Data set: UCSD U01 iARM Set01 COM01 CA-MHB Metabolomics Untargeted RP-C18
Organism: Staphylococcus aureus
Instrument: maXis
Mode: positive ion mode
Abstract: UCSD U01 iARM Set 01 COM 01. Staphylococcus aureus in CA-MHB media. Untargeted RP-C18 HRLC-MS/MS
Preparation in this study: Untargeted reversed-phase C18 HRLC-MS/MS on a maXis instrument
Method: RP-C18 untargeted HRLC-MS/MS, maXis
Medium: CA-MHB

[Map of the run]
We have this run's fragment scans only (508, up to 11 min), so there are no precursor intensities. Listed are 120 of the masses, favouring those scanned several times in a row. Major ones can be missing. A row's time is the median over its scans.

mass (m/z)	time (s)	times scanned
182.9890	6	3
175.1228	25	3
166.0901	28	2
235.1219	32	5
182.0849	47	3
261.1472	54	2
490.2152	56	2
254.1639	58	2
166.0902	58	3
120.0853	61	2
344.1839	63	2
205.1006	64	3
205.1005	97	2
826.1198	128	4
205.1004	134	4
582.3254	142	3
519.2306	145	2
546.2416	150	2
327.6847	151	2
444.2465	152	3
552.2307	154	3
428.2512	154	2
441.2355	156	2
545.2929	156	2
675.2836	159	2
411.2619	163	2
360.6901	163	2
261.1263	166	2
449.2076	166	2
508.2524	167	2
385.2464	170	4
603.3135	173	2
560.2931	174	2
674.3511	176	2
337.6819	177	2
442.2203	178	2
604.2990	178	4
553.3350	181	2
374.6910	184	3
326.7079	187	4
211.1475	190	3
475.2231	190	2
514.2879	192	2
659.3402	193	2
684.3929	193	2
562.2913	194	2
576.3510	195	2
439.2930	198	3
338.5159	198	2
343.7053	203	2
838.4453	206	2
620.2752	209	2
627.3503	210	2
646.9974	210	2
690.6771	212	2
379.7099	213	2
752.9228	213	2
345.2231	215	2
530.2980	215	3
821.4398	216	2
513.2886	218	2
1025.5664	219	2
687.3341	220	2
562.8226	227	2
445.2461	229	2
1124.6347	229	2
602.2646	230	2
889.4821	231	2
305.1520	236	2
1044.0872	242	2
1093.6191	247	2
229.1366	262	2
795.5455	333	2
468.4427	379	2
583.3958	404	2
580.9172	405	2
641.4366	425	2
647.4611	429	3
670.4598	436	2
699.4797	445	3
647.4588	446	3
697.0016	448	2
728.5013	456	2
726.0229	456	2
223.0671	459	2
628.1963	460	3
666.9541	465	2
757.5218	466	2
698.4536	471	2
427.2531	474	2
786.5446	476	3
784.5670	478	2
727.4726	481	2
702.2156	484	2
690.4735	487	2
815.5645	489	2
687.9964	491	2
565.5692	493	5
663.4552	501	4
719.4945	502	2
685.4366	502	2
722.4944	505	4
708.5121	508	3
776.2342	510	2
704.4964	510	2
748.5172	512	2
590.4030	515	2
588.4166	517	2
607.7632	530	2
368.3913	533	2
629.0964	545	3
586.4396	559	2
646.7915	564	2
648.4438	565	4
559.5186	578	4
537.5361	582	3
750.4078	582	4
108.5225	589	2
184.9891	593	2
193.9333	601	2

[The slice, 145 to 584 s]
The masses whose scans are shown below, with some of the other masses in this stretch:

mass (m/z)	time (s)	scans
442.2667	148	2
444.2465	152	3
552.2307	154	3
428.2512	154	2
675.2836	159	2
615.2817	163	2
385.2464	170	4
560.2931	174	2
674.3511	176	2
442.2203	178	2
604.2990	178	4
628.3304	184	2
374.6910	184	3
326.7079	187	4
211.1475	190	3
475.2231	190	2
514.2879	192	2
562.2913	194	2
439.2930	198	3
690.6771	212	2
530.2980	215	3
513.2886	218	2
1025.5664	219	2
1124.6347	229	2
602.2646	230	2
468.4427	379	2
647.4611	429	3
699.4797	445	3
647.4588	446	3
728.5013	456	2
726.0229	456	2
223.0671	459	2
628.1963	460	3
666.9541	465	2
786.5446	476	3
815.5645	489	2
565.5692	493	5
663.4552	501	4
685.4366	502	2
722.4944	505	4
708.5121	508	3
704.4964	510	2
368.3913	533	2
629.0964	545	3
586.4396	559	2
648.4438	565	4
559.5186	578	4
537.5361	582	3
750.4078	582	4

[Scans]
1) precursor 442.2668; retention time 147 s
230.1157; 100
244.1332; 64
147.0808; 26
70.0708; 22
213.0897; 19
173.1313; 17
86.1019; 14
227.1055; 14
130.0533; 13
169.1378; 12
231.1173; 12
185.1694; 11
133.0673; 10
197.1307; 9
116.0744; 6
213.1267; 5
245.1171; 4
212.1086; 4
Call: C20H36N5O6+; most likely C20H35N5O6 as [M+H]+. No structure assigned. (p = 0.92).
Annotated peaks:
  213.1267 C15H17O+
  173.1313 C13H17+
  147.0808 C10H11O+
Candidates for C20H35N5O6 [M+H]+, with the chance of each:
  CCC(C)C(N)C(=O)NC(C(=O)N1CCCC1C(=O)NC(CC(N)=O)C(=O)O)C(C)C (in silico), p=8%
  CC(C)CC(N)C(=O)NC(C(=O)N1CCCC1C(=O)NC(CC(N)=O)C(=O)O)C(C)C (in silico), p=4%
  something else, p=88%

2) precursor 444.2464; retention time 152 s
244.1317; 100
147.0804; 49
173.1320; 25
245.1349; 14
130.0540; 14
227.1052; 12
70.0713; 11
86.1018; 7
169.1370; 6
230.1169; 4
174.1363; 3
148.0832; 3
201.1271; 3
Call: C19H34N5O7+; most likely C19H33N5O7 as [M+H]+. No structure assigned. (p = 1.00).
Annotated peaks:
  173.1320 C13H17+
  147.0804 C10H11O+
Candidates for C19H33N5O7 [M+H]+, with the chance of each:
  CCC(C)C(NC(=O)C(N)CO)C(=O)N1CCCC1C(=O)NC(CCC(N)=O)C(=O)O (in silico), p=13%
  CC(C)CC(NC(=O)C(N)CO)C(=O)N1CCCC1C(=O)NC(CCC(N)=O)C(=O)O (in silico), p=6%
  something else, p=81%

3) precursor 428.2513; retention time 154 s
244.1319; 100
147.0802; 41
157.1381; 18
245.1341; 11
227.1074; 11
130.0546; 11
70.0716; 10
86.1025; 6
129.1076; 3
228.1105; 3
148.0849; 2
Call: C19H34N5O6+; most likely C19H33N5O6 as [M+H]+. No structure assigned. (p = 0.99). Likely class: Polypeptides.
Annotated peaks:
  227.1074 C15H15O2+
  147.0802 C10H11O+
Candidates for C19H33N5O6 [M+H]+, with the chance of each:
  CCC(C)C(NC(=O)C(C)N)C(=O)N1CCCC1C(=O)NC(CCC(N)=O)C(=O)O (in silico), p=13%
  CC(C)CC(NC(=O)C(C)N)C(=O)N1CCCC1C(=O)NC(CCC(N)=O)C(=O)O (in silico), p=8%
  something else, p=79%

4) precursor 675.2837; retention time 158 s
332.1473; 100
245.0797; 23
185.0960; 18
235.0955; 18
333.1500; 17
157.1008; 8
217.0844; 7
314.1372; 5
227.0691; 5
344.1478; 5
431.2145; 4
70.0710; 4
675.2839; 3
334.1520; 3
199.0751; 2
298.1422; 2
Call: C27H43N6O14+; most likely C27H42N6O14 as [M+H]+. No structure assigned. (p = 0.99). Likely class: Polypeptides.
Annotated peaks:
  675.2839 C27H43N6O14+ (precursor)
  185.0960 C13H13O+
  157.1008 C12H13+

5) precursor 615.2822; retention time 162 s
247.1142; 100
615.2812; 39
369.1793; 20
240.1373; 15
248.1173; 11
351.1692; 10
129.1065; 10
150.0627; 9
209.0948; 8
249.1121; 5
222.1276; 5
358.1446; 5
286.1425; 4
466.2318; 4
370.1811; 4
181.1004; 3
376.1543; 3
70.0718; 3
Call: C26H43N6O9S+; most likely C26H42N6O9S as [M+H]+. No structure assigned. (p = 0.93). Likely class: Polypeptides.
Candidates for C26H42N6O9S [M+H]+, with the chance of each:
  CSCCC(NC(=O)C1CCCN1C(=O)C(CCC(=O)O)NC(=O)C(CCCCN)NC(=O)C1CCC(=O)N1)C(=O)O (in silico), p=23%
  something else, p=77%

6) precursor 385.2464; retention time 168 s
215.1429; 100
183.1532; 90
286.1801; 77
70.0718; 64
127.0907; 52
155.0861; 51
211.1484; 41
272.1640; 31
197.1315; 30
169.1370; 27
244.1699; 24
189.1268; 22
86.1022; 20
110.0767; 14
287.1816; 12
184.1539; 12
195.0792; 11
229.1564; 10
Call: C18H33N4O5+; most likely C18H32N4O5 as [M+H]+. No structure assigned. (p = 0.91). Likely class: Polypeptides.
Annotated peaks:
  272.1640 C17H22NO2+
  244.1699 C16H22NO+
  229.1564 C11H21N2O3+
  215.1429 C15H19O+
  211.1484 C16H19+
  197.1315 C15H17+
  189.1268 C13H17O+
  155.0861 C12H11+

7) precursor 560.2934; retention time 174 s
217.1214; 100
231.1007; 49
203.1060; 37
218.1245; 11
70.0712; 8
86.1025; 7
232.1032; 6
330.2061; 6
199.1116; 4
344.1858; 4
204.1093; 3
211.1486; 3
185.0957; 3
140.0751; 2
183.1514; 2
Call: C24H42N5O10+; most likely C24H41N5O10 as [M+H]+. No structure assigned. (p = 0.99). Likely class: Polypeptides.
Annotated peaks:
  330.2061 C20H28NO3+
  231.1007 C14H15O3+
  217.1214 C14H17O2+
  203.1060 C13H15O2+
Candidates for C24H41N5O10 [M+H]+, with the chance of each:
  CCC(C)C(NC(=O)C(CCC(=O)O)NC(=O)C(N)C(C)O)C(=O)N1CCCC1C(=O)NC(C(=O)O)C(C)O (in silico), p=12%
  CC(C)CC(NC(=O)C(CCC(=O)O)NC(=O)C(N)C(C)O)C(=O)N1CCCC1C(=O)NC(C(=O)O)C(C)O (in silico), p=7%
  something else, p=81%

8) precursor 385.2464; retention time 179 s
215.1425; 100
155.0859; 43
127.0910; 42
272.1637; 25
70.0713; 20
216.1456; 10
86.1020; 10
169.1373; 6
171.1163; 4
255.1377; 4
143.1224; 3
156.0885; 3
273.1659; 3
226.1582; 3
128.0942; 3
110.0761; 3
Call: C18H33N4O5+; most likely C18H32N4O5 as [M+H]+. No structure assigned. (p = 0.98). Likely class: Polypeptides.
Annotated peaks:
  272.1637 C17H22NO2+
  215.1425 C15H19O+
  155.0859 C12H11+
Candidates for C18H32N4O5 [M+H]+, with the chance of each:
  CC(C)CC(N)C(=O)NCC(=O)N1CCCC1C(=O)NC(C(=O)O)C(C)C (in silico), p=9%
  CCC(C)C(N)C(=O)NCC(=O)N1CCCC1C(=O)NC(C(=O)O)C(C)C (in silico), p=7%
  something else, p=84%

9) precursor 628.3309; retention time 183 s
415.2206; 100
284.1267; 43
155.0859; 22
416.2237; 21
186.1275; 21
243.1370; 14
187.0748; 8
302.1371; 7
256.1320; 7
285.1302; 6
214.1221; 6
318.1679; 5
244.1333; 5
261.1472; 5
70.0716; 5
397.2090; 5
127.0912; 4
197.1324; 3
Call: C27H46N7O10+; most likely C27H45N7O10 as [M+H]+. No structure assigned. (p = 0.99).
Annotated peaks:
  244.1333 C15H18NO2+
  214.1221 C14H16NO+
  187.0748 C12H11O2+
  186.1275 C13H16N+
  155.0859 C12H11+
Candidates for C27H45N7O10 [M+H]+, with the chance of each:
  CCC(C)C(NC(=O)C(CCC(=O)O)NC(=O)CNC(=O)C1CCCN1C(=O)C(NC(=O)C(N)CC(N)=O)C(C)C)C(=O)O (in silico), p=8%
  CC(C)CC(NC(=O)C(CCC(=O)O)NC(=O)CNC(=O)C1CCCN1C(=O)C(NC(=O)C(N)CC(N)=O)C(C)C)C(=O)O (in silico), p=3%
  something else, p=89%

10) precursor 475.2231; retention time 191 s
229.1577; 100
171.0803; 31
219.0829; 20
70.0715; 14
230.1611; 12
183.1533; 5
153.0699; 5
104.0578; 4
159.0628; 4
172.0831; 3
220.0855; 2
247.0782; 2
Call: The ion is C20H35N4O7S+. (p = 1.00).
Annotated peaks:
  219.0829 C13H15OS+
  171.0803 C12H11O+

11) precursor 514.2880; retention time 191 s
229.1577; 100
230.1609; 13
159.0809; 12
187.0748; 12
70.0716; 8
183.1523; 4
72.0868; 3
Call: The ion is C23H40N5O8+. (p = 0.99).
Annotated peaks:
  187.0748 C12H11O2+
  159.0809 C11H11O+

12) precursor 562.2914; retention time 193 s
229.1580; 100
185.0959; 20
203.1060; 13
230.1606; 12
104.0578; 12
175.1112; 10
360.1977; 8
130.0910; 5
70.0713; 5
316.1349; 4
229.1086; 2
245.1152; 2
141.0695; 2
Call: C24H44N5O8S+; most likely C24H43N5O8S as [M+H]+. No structure assigned. (p = 0.91).
Annotated peaks:
  229.1580 C16H21O+
  203.1060 C13H15O2+
  185.0959 C13H13O+
  175.1112 C12H15O+

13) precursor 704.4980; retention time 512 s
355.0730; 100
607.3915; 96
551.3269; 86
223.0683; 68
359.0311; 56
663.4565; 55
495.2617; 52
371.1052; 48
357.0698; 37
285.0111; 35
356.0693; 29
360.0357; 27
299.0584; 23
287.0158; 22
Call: Likely siloxane background ion. A better scan would help confirm this. (p = 0.93)

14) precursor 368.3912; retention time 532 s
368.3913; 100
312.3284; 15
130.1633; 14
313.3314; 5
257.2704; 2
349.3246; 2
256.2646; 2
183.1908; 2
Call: The ion is C24H50NO+. A better scan would help confirm this.

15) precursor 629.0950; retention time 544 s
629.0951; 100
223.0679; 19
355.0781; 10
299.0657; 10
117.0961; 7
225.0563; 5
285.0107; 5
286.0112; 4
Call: Likely siloxane background ion. A better scan would help confirm this. (p = 0.93)

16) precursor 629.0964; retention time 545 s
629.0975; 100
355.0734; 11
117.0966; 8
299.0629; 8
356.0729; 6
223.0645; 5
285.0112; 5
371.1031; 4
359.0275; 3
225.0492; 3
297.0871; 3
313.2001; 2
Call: Likely siloxane background ion. A better scan would help confirm this. (p = 0.93)

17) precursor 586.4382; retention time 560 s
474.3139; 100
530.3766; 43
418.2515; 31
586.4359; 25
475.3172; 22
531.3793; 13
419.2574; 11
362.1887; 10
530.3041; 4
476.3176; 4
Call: C36H61NO3P+; most likely C36H60NO3P as [M+H]+. No structure assigned. (p = 0.82). Likely class: Benzene and substituted derivatives.
Annotated peaks:
  586.4359 C36H61NO3P+ (precursor)
  530.3766 C32H53NO3P+ (loss of C4H8)
  474.3139 C28H45NO3P+
  418.2515 C24H37NO3P+
  362.1887 C20H29NO3P+
Candidates for C36H60NO3P [M+H]+, with the chance of each:
  CCCCN(CCCC)P(=O)(Oc1ccc(C(C)(C)C)cc1C(C)(C)C)Oc1ccc(C(C)(C)C)cc1C(C)(C)C (in silico), p=11%
  CC(C)(C)c1cc(C(C)(C)C)c(OP(N)(=O)Oc2c(C(C)(C)C)cc(C(C)(C)C)cc2C(C)(C)C)c(C(C)(C)C)c1 (in silico), p=3%
  something else, p=86%

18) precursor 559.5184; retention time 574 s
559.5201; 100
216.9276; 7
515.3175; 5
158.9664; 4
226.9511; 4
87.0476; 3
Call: Likely inorganic or metal-containing ion. A better scan would help confirm this. (p = 0.76)

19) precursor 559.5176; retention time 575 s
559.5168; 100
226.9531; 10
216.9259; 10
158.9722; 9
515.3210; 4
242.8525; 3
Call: Likely inorganic or metal-containing ion. A better scan would help confirm this. (p = 0.76)

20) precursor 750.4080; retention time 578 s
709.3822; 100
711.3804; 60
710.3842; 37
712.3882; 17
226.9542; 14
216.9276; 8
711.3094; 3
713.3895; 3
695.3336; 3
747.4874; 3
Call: Tentative formulas, best first: C39H60NO13+, score 0.18.

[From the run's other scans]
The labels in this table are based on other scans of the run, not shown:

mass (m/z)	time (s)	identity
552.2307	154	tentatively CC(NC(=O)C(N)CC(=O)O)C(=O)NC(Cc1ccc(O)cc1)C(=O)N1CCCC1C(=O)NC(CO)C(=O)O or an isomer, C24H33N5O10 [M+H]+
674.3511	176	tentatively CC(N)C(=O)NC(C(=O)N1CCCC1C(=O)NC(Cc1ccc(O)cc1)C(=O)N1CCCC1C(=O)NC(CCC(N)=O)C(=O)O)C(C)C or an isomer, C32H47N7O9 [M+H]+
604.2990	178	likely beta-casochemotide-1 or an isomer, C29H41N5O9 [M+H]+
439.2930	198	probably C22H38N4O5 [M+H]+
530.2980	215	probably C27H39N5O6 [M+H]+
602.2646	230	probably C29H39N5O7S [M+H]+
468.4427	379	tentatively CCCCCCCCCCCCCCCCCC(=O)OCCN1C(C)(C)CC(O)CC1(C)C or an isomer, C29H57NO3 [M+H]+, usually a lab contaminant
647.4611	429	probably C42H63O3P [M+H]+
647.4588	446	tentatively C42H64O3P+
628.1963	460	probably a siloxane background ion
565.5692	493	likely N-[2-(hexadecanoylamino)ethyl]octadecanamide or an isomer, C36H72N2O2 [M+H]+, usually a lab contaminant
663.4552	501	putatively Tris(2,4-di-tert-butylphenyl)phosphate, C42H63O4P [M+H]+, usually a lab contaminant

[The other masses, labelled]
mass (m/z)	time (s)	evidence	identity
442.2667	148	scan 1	probably C20H35N5O6 [M+H]+
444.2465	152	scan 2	probably C19H33N5O7 [M+H]+
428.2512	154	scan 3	probably C19H33N5O6 [M+H]+
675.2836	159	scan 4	probably C27H42N6O14 [M+H]+
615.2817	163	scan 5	probably C26H42N6O9S [M+H]+
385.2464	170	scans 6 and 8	probably C18H32N4O5 [M+H]+
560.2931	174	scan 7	probably C24H41N5O10 [M+H]+
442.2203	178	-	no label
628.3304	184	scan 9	probably C27H45N7O10 [M+H]+
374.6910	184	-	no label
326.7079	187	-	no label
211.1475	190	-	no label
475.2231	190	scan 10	C20H35N4O7S+
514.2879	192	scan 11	C23H40N5O8+
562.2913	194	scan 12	probably C24H43N5O8S [M+H]+
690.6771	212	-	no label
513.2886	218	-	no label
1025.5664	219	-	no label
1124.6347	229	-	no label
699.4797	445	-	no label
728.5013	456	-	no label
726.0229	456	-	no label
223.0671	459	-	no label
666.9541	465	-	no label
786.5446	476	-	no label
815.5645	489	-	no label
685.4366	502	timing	probably [M+Na]+ of the molecule that gives 663.4552 (putatively Tris(2,4-di-tert-butylphenyl)phosphate), usually a lab contaminant
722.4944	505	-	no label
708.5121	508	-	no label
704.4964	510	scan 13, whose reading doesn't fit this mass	no label
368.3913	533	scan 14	probably C24H50NO+
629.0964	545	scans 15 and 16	probably a siloxane background ion
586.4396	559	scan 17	probably C36H60NO3P [M+H]+
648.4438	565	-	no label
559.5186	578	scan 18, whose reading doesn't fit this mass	no label
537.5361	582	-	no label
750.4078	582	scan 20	no label

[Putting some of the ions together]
- At 501 s, 2 masses probably come from one molecule, putatively Tris(2,4-di-tert-butylphenyl)phosphate (C42H63O4P), usually a lab contaminant: 663.4552 [M+H]+ and 685.4366 [M+Na]+.